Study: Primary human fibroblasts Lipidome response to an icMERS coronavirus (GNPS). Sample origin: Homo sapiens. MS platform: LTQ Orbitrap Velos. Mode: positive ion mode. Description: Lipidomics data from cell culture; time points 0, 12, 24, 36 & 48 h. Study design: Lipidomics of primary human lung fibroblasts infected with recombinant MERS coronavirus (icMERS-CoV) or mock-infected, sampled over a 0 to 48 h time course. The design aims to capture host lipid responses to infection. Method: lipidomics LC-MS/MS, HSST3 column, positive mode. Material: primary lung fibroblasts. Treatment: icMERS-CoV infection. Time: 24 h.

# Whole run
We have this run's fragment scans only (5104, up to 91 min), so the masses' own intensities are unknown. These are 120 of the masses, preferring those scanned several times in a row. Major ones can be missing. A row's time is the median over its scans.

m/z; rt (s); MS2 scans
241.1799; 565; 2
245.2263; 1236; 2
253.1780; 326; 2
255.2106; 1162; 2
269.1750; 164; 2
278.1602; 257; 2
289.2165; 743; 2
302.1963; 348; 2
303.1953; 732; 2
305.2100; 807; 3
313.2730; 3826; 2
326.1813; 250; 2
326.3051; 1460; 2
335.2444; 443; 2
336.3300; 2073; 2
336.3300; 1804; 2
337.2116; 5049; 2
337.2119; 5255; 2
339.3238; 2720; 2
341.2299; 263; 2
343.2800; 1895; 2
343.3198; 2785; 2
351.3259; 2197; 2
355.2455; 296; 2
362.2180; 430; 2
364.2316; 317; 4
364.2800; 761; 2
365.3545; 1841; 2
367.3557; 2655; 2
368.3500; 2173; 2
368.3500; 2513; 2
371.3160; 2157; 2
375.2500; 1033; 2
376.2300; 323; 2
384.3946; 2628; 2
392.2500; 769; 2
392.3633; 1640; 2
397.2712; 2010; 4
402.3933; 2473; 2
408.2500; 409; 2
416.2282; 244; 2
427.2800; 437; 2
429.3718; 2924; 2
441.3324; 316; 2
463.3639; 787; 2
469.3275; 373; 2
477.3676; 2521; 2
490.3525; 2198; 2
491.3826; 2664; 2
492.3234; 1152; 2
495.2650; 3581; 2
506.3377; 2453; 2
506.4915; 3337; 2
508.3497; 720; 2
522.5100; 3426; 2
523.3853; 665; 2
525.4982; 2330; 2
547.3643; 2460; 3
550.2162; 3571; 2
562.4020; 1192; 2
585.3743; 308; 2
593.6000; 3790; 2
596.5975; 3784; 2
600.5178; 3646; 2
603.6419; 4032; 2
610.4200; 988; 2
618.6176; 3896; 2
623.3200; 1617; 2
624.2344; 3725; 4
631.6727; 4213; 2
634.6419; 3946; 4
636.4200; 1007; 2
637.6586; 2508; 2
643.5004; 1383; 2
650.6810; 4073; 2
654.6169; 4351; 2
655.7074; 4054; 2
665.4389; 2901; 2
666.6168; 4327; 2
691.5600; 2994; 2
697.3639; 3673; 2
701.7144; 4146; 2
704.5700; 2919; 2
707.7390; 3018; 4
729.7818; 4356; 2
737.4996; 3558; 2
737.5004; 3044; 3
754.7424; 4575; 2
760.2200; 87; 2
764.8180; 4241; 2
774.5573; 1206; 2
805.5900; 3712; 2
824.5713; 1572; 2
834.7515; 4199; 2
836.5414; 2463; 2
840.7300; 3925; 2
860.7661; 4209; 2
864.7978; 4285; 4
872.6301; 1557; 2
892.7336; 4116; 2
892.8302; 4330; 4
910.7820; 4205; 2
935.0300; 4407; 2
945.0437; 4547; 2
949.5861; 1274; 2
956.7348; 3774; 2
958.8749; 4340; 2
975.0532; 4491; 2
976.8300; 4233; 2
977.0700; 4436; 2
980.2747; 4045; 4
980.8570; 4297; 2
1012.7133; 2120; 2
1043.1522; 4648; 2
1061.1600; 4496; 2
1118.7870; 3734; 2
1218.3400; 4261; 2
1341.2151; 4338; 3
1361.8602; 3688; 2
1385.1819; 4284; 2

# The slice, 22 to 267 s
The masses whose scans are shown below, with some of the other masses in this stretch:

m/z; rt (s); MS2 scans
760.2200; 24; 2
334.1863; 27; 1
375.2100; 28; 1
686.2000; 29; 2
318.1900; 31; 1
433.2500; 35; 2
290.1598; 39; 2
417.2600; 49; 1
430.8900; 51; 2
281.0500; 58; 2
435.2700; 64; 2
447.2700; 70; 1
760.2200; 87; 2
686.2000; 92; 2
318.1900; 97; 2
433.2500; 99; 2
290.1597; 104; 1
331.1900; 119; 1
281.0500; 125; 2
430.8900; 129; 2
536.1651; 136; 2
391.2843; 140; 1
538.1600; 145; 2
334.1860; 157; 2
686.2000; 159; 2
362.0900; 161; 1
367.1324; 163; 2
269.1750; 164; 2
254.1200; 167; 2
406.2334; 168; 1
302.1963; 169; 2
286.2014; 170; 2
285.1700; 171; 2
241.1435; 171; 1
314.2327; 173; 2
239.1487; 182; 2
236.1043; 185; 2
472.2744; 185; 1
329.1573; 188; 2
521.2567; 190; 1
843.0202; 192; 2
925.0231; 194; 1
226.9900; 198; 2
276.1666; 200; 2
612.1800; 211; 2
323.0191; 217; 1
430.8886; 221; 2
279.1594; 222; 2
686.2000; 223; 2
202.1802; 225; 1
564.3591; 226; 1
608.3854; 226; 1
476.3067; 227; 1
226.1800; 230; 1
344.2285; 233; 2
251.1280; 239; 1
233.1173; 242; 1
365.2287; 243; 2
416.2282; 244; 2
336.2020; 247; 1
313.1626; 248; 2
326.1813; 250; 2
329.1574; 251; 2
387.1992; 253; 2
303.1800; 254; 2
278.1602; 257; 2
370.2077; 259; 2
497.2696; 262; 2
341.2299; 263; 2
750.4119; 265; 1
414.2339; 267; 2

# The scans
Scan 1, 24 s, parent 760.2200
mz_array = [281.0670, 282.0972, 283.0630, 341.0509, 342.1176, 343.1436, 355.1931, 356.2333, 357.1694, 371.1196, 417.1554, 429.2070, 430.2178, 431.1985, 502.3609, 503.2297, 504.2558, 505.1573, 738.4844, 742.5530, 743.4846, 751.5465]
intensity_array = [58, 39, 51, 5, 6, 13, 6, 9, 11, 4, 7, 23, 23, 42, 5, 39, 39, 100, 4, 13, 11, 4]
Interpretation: Reads as siloxane background ion. This scan alone may not settle the call.

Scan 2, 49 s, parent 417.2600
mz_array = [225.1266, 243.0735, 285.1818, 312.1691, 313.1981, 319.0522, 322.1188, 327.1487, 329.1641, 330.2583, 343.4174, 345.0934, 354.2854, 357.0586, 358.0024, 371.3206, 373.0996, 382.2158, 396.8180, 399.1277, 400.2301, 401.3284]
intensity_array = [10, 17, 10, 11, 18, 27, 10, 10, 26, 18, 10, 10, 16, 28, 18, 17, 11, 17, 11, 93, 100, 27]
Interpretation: Ion formula probably C21H33N6O3+. Some main peaks are unassigned, so the spectrum may be mixed.

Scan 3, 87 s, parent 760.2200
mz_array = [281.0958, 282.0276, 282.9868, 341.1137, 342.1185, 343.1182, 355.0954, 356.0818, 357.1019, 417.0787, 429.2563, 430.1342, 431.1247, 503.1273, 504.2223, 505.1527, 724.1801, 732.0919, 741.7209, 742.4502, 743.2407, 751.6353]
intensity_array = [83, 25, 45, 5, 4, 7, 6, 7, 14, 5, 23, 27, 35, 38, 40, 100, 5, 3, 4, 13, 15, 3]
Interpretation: Reads as siloxane background ion. This scan alone may not settle the call.

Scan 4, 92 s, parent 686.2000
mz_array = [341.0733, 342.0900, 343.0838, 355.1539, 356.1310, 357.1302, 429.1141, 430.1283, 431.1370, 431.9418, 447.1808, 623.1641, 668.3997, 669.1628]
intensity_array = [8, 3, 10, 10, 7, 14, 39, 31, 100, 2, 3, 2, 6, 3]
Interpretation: Reads as siloxane background ion. This scan alone may not settle the call.

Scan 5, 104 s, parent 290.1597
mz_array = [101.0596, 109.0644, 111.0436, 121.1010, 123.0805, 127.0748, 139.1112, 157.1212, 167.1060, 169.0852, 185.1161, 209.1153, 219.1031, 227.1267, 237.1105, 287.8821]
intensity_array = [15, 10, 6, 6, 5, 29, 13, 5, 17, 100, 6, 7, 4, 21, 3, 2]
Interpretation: Likely formula C13H20O6 ([M+NH4]+, ion C13H24NO6+).
Fragment ions: 227.1267 C12H19O4+ (CH5NO2 lost); 209.1153 C12H17O3+; 185.1161 C10H17O3+; 169.0852 C9H13O3+; 167.1060 C10H15O2+; 157.1212 C9H17O2+; 139.1112 C9H15O+; 127.0748 C7H11O2+; 123.0805 C8H11O+; 121.1010 C9H13+; 111.0436 C6H7O2+; 109.0644 C7H9O+; 101.0596 C5H9O2+
Chance of each structure for C13H20O6 [M+NH4]+: 6,8-dioxotridecanedioic acid, O=C(O)CCCCC(=O)CC(=O)CCCCC(=O)O, p=5%; CCC1CC(=O)OC(C)CC(=O)OC(C)CC(=O)O1, p=3%; CC(C)(CC(=O)CC(=O)CC(C)(C)C(=O)O)C(=O)O (in silico), p=3%; something else, p=89%

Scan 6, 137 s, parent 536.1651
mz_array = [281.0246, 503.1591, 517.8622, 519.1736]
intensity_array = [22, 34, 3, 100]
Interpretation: Reads as siloxane background ion. This scan alone may not settle the call.

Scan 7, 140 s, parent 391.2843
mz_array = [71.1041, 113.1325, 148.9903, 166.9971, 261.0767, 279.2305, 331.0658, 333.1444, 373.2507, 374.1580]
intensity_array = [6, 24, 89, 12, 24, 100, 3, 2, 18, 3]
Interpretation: Composition C24H39O4+; not identified further. This scan alone may not settle the call. Some main peaks are unassigned, so the spectrum may be mixed.

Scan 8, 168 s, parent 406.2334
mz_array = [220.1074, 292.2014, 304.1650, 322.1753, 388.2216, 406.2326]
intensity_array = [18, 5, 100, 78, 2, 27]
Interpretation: Tentative formulas, best first: C19H37NO6P+, score 0.56; C21H32N3O5+, score 0.41. The first would be C19H36NO6P as [M+H]+. Assuming C19H37NO6P+: fragment formulas: 322.1753 C14H29NO5P+, 304.1650 C14H27NO4P+, 292.2014 C14H31NO3P+.

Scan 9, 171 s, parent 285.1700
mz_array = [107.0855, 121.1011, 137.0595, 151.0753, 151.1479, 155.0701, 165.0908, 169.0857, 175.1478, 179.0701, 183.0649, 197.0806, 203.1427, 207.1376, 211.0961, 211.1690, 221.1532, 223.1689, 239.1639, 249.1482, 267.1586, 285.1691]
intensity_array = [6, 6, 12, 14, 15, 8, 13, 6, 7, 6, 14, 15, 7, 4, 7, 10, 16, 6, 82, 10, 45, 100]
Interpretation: Likely formula C15H24O5 ([M+H]+, ion C15H25O5+).
Fragment ions: 285.1691 C15H25O5+ precursor; 267.1586 C15H23O4+ (H2O lost); 249.1482 C15H21O3+ (2 H2O lost); 239.1639 C14H23O3+ (CH2O2 lost); 223.1689 C14H23O2+ (CH2O3 lost); 221.1532 C14H21O2+ (CH2O2 + H2O lost); 211.1690 C13H23O2+ (C2H2O3 lost); 211.0961 C11H15O4+ (C4H10O lost); 207.1376 C13H19O2+ (C2H6O3 lost); 203.1427 C14H19O+; 197.0806 C10H13O4+ (C5H12O lost); 183.0649 C9H11O4+; 175.1478 C13H19+; 169.0857 C9H13O3+; 165.0908 C10H13O2+; 155.0701 C8H11O3+; 151.1479 C11H19+; 151.0753 C9H11O2+; 137.0595 C8H9O2+; 121.1011 C9H13+; 107.0855 C8H11+
Chance of each structure for C15H24O5 [M+H]+: CCCCC(C)CCCC1=C(O)C(CC(=O)O)OC1=O, p=10%; something else, p=90%

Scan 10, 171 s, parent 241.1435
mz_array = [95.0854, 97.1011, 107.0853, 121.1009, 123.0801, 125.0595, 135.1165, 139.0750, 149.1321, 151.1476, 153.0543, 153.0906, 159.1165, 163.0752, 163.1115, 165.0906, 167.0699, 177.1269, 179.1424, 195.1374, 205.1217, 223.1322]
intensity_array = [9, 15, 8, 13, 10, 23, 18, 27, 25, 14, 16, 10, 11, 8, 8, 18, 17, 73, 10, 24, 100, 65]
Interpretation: Likely formula C13H20O4 ([M+H]+, ion C13H21O4+).
Fragment ions: 223.1322 C13H19O3+ (H2O lost); 205.1217 C13H17O2+ (2 H2O lost); 195.1374 C12H19O2+ (CH2O2 lost); 179.1424 C12H19O+ (CH2O3 lost); 177.1269 C12H17O+ (CH2O2 + H2O lost); 167.0699 C9H11O3+ (C4H10O lost); 165.0906 C10H13O2+ (C3H8O2 lost); 163.1115 C11H15O+ (C2H6O3 lost); 163.0752 C10H11O2+; 159.1165 C12H15+; 153.0906 C9H13O2+ (C4H8O2 lost); 153.0543 C8H9O3+ (C5H12O lost); 151.1476 C11H19+ (C2H2O4 lost); 149.1321 C11H17+ (C2H4O4 lost); 139.0750 C8H11O2+; 135.1165 C10H15+; 125.0595 C7H9O2+; 123.0801 C8H11O+; 121.1009 C9H13+; 107.0853 C8H11+; 97.1011 C7H13+; 95.0854 C7H11+

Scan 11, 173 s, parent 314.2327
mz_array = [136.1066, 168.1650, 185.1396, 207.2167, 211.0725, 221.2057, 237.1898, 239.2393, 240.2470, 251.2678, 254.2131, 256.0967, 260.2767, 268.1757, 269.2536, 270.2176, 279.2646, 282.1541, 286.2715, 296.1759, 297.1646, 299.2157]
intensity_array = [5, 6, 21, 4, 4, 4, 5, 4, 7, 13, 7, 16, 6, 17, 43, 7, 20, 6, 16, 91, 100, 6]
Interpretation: Ion formula probably C17H32NO4+. This scan alone may not settle the call. Some main peaks are unassigned, so the spectrum may be mixed.

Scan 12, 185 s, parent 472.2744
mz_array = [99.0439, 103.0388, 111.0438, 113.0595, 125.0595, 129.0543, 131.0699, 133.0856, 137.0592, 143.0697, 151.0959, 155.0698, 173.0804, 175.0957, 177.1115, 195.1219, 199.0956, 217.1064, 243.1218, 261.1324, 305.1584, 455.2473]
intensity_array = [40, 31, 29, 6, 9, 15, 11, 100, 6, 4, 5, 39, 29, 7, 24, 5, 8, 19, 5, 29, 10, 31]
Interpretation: Likely formula C20H38O11 ([M+NH4]+, ion C20H42NO11+).
Fragment ions: 455.2473 C20H39O11+ (NH3 lost); 243.1218 C12H19O5+; 217.1064 C10H17O5+; 199.0956 C10H15O4+; 195.1219 C8H19O5+; 177.1115 C8H17O4+; 175.0957 C8H15O4+; 173.0804 C8H13O4+; 155.0698 C8H11O3+; 151.0959 C6H15O4+; 143.0697 C7H11O3+; 137.0592 C8H9O2+; 133.0856 C6H13O3+; 131.0699 C6H11O3+; 129.0543 C6H9O3+; 125.0595 C7H9O2+; 113.0595 C6H9O2+; 111.0438 C6H7O2+; 103.0388 C4H7O3+; 99.0439 C5H7O2+

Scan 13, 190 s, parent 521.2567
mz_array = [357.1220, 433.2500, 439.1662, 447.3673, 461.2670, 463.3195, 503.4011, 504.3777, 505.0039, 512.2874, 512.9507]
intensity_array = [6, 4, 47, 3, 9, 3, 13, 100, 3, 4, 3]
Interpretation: Ion formula probably C22H42NaO12+. Another ion of the same compound would help confirm this.

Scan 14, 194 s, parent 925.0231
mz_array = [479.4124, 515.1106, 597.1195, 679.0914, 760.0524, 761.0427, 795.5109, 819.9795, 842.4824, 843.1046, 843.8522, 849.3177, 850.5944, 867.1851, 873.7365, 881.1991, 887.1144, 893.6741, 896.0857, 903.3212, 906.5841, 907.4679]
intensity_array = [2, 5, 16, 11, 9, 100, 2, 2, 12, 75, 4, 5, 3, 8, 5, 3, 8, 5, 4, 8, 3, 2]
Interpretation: Likely salt cluster ion: C22H33O22Na12+. This scan alone may not settle the call.

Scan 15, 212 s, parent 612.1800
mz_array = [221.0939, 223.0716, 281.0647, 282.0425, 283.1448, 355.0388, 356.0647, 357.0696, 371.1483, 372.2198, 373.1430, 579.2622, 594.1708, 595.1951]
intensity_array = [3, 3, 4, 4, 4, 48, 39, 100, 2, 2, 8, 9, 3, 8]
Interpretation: Tentative formulas, best first: C29H30N3O12+, score 0.14.

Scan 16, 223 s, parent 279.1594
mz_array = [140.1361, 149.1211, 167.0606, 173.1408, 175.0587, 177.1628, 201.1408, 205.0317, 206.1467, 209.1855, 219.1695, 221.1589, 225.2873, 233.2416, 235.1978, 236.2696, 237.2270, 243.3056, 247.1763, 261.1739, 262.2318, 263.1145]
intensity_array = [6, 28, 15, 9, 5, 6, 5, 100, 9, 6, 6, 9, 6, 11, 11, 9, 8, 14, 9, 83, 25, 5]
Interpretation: Ion formula probably C16H23O4+. This scan alone may not settle the call. Some main peaks are unassigned, so the spectrum may be mixed.

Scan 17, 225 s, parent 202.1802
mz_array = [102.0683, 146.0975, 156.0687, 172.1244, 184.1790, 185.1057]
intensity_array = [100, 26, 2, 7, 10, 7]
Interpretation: Composition C11H24NO2+; not identified further.

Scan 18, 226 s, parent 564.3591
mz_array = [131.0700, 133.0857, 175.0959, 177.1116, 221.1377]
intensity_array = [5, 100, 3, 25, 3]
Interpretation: C24H50O13, seen as [M+NH4]+; assigned to dodecaethylene glycol, OCCOCCOCCOCCOCCOCCOCCOCCOCCOCCOCCOCCO.
Fragment ions: 177.1116 C8H17O4+; 133.0857 C6H13O3+; 131.0700 C6H11O3+
Chance of each structure for C24H50O13 [M+NH4]+: dodecaethylene glycol, OCCOCCOCCOCCOCCOCCOCCOCCOCCOCCOCCOCCO, p=92%; something else, p=8%

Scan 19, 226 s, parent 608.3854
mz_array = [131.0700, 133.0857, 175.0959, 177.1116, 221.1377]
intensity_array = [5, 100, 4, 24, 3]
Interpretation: C26H54O14, seen as [M+NH4]+; assigned to HO-PEG13-OH, OCCOCCOCCOCCOCCOCCOCCOCCOCCOCCOCCOCCOCCO. Class: Organooxygen compounds.
Fragment ions: 177.1116 C8H17O4+; 133.0857 C6H13O3+; 131.0700 C6H11O3+
Chance of each structure for C26H54O14 [M+NH4]+: HO-PEG13-OH, OCCOCCOCCOCCOCCOCCOCCOCCOCCOCCOCCOCCOCCO, p=93%; something else, p=7%

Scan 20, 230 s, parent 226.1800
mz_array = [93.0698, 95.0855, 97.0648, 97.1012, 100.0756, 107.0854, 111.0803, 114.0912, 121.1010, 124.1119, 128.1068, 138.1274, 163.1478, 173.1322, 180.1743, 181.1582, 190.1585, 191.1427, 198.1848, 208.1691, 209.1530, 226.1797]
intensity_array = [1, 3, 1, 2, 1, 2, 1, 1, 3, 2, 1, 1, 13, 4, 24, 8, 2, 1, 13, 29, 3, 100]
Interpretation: Composition C13H24NO2+; not identified further.
Fragment ions: 226.1797 C13H24NO2+ precursor; 209.1530 C13H21O2+ (NH3 lost); 208.1691 C13H22NO+ (H2O lost); 198.1848 C12H24NO+ (CO lost); 191.1427 C13H19O+ (H2O + NH3 lost); 190.1585 C13H20N+ (2 H2O lost); 181.1582 C12H21O+ (CH3NO lost); 180.1743 C12H22N+ (CH2O2 lost); 173.1322 C13H17+ (2 H2O + NH3 lost); 163.1478 C12H19+ (CH5NO2 lost); 138.1274 C9H16N+ (C4H8O2 lost); 124.1119 C8H14N+; 121.1010 C9H13+; 114.0912 C6H12NO+; 111.0803 C7H11O+; 107.0854 C8H11+; 97.1012 C7H13+; 95.0855 C7H11+

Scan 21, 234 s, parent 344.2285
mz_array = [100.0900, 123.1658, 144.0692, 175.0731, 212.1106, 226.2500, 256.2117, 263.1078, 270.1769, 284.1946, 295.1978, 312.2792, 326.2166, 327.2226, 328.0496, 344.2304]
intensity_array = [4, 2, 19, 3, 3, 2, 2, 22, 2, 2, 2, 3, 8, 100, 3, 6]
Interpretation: Ion formula probably C14H34NO8+. This scan alone may not settle the call.

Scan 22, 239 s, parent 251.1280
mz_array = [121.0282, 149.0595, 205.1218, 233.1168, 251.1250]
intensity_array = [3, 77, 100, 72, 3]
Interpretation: Likely formula C14H18O4 ([M+H]+, ion C14H19O4+).
Fragment ions: 251.1250 C14H19O4+ precursor; 233.1168 C14H17O3+ (H2O lost); 205.1218 C13H17O2+ (CH2O2 lost); 149.0595 C9H9O2+
Chance of each structure for C14H18O4 [M+H]+: 5-(4-ethoxyphenyl)-3-methyl-5-oxopentanoic acid, CCOc1ccc(C(=O)CC(C)CC(=O)O)cc1, p=22%; 6-(4-ethoxyphenyl)-6-oxohexanoic acid, CCOc1ccc(C(=O)CCCCC(=O)O)cc1, p=17%; something else, p=61%

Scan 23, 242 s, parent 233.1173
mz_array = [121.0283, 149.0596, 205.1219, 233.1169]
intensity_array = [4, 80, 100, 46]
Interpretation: Comes out with scan 22, and the two masses fit one molecule, C14H18O4, as [M+H]+ there and [M+H-H2O]+ here. That would make the ion C14H17O3+.
Fragment ions: 233.1169 C14H17O3+ precursor; 205.1219 C13H17O2+ (CO lost); 149.0596 C9H9O2+ (C5H8O lost); 121.0283 C7H5O2+

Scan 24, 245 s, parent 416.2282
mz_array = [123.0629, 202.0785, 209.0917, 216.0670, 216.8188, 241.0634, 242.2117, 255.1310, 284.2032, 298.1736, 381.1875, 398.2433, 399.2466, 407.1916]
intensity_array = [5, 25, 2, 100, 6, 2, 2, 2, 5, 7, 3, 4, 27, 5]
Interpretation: Composition C20H34NO8+; not identified further. This scan alone may not settle the call.

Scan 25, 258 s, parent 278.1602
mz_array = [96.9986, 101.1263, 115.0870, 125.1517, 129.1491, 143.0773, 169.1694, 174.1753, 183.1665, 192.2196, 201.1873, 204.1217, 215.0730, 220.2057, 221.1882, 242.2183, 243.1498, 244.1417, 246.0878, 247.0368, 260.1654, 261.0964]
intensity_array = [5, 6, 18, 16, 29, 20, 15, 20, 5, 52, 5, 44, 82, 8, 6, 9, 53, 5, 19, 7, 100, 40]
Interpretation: Fragments with one fitting formula: 169.1694 C10H21N2+, 115.0870 C5H11N2O+.

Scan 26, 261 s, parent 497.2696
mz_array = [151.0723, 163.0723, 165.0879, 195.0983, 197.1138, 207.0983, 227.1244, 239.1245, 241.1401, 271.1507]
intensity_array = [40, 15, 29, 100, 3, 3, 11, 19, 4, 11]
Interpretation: Tentative formulas, best first: C24H42NaO9+, score 0.23.

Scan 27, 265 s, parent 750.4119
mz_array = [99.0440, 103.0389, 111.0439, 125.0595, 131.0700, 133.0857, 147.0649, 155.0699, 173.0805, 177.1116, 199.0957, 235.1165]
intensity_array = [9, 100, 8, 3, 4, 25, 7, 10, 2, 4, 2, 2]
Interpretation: Likely formula C32H60O18 ([M+NH4]+, ion C32H64NO18+).
Fragment ions: 155.0699 C8H11O3+; 147.0649 C6H11O4+; 133.0857 C6H13O3+; 111.0439 C6H7O2+; 103.0389 C4H7O3+; 99.0440 C5H7O2+

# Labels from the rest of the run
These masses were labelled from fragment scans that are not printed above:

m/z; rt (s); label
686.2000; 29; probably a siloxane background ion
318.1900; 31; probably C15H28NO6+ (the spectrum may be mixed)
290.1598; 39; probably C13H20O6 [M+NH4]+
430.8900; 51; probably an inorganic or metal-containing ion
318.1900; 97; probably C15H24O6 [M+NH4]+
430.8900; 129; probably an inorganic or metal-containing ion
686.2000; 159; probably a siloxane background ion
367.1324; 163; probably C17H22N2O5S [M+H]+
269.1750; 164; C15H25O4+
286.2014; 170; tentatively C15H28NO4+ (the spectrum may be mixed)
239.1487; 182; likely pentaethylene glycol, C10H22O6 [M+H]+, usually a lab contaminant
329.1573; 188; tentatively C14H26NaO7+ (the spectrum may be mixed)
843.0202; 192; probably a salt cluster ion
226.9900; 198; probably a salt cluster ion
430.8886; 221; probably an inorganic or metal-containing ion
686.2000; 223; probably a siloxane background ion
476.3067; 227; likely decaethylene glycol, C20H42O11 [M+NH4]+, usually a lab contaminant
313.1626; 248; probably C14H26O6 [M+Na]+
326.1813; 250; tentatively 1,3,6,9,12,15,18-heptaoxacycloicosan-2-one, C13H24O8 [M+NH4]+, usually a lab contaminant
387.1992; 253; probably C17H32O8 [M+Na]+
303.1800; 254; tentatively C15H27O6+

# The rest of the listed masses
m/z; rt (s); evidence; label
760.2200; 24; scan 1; probably a siloxane background ion
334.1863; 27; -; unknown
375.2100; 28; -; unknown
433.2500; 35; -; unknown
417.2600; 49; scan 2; tentatively C21H33N6O3+ (the spectrum may be mixed)
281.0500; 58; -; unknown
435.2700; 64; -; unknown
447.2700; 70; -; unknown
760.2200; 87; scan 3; probably a siloxane background ion
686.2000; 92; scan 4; probably a siloxane background ion
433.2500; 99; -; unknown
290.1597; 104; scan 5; probably C13H20O6 [M+NH4]+
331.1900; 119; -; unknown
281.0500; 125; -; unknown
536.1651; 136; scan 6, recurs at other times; probably a siloxane background ion (perhaps background, or a peak's tail)
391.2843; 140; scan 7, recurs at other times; probably C24H39O4+ (the spectrum may be mixed) (perhaps background, or a peak's tail)
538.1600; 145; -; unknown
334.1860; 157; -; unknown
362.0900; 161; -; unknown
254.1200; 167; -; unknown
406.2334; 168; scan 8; unknown
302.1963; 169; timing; probably [M+NH4]+ of the molecule that gives 285.1700 (C15H24O5)
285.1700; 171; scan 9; probably C15H24O5 [M+H]+
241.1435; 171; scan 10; probably C13H20O4 [M+H]+
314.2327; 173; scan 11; tentatively C17H32NO4+ (the spectrum may be mixed)
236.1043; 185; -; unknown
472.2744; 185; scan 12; probably C20H38O11 [M+NH4]+
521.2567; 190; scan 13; tentatively C22H42NaO12+
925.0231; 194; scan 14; probably a salt cluster ion
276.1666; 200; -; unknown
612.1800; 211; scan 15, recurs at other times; unknown (perhaps background, or a peak's tail)
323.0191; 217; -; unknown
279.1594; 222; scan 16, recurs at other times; tentatively C16H23O4+ (the spectrum may be mixed) (perhaps background, or a peak's tail)
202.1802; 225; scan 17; C11H24NO2+
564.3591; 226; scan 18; dodecaethylene glycol, C24H50O13 [M+NH4]+, usually a lab contaminant
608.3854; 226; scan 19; HO-PEG13-OH, C26H54O14 [M+NH4]+, usually a lab contaminant
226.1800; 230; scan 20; C13H24NO2+
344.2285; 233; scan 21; tentatively C14H34NO8+
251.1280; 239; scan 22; probably C14H18O4 [M+H]+
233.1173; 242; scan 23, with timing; probably [M+H-H2O]+ of the molecule that gives 251.1280 (C14H18O4)
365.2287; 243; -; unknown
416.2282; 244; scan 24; probably C20H34NO8+
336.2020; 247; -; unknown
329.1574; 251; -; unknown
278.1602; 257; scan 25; unknown
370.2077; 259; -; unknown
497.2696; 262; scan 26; unknown
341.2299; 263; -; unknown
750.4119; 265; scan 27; probably C32H60O18 [M+NH4]+
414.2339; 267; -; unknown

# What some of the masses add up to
- At 171 s, 2 masses probably come from one molecule, C15H24O5: 285.1700 [M+H]+ and 302.1963 [M+NH4]+.
- At 239 s, 2 masses probably come from one molecule, C14H18O4: 251.1280 [M+H]+ and 233.1173 [M+H-H2O]+.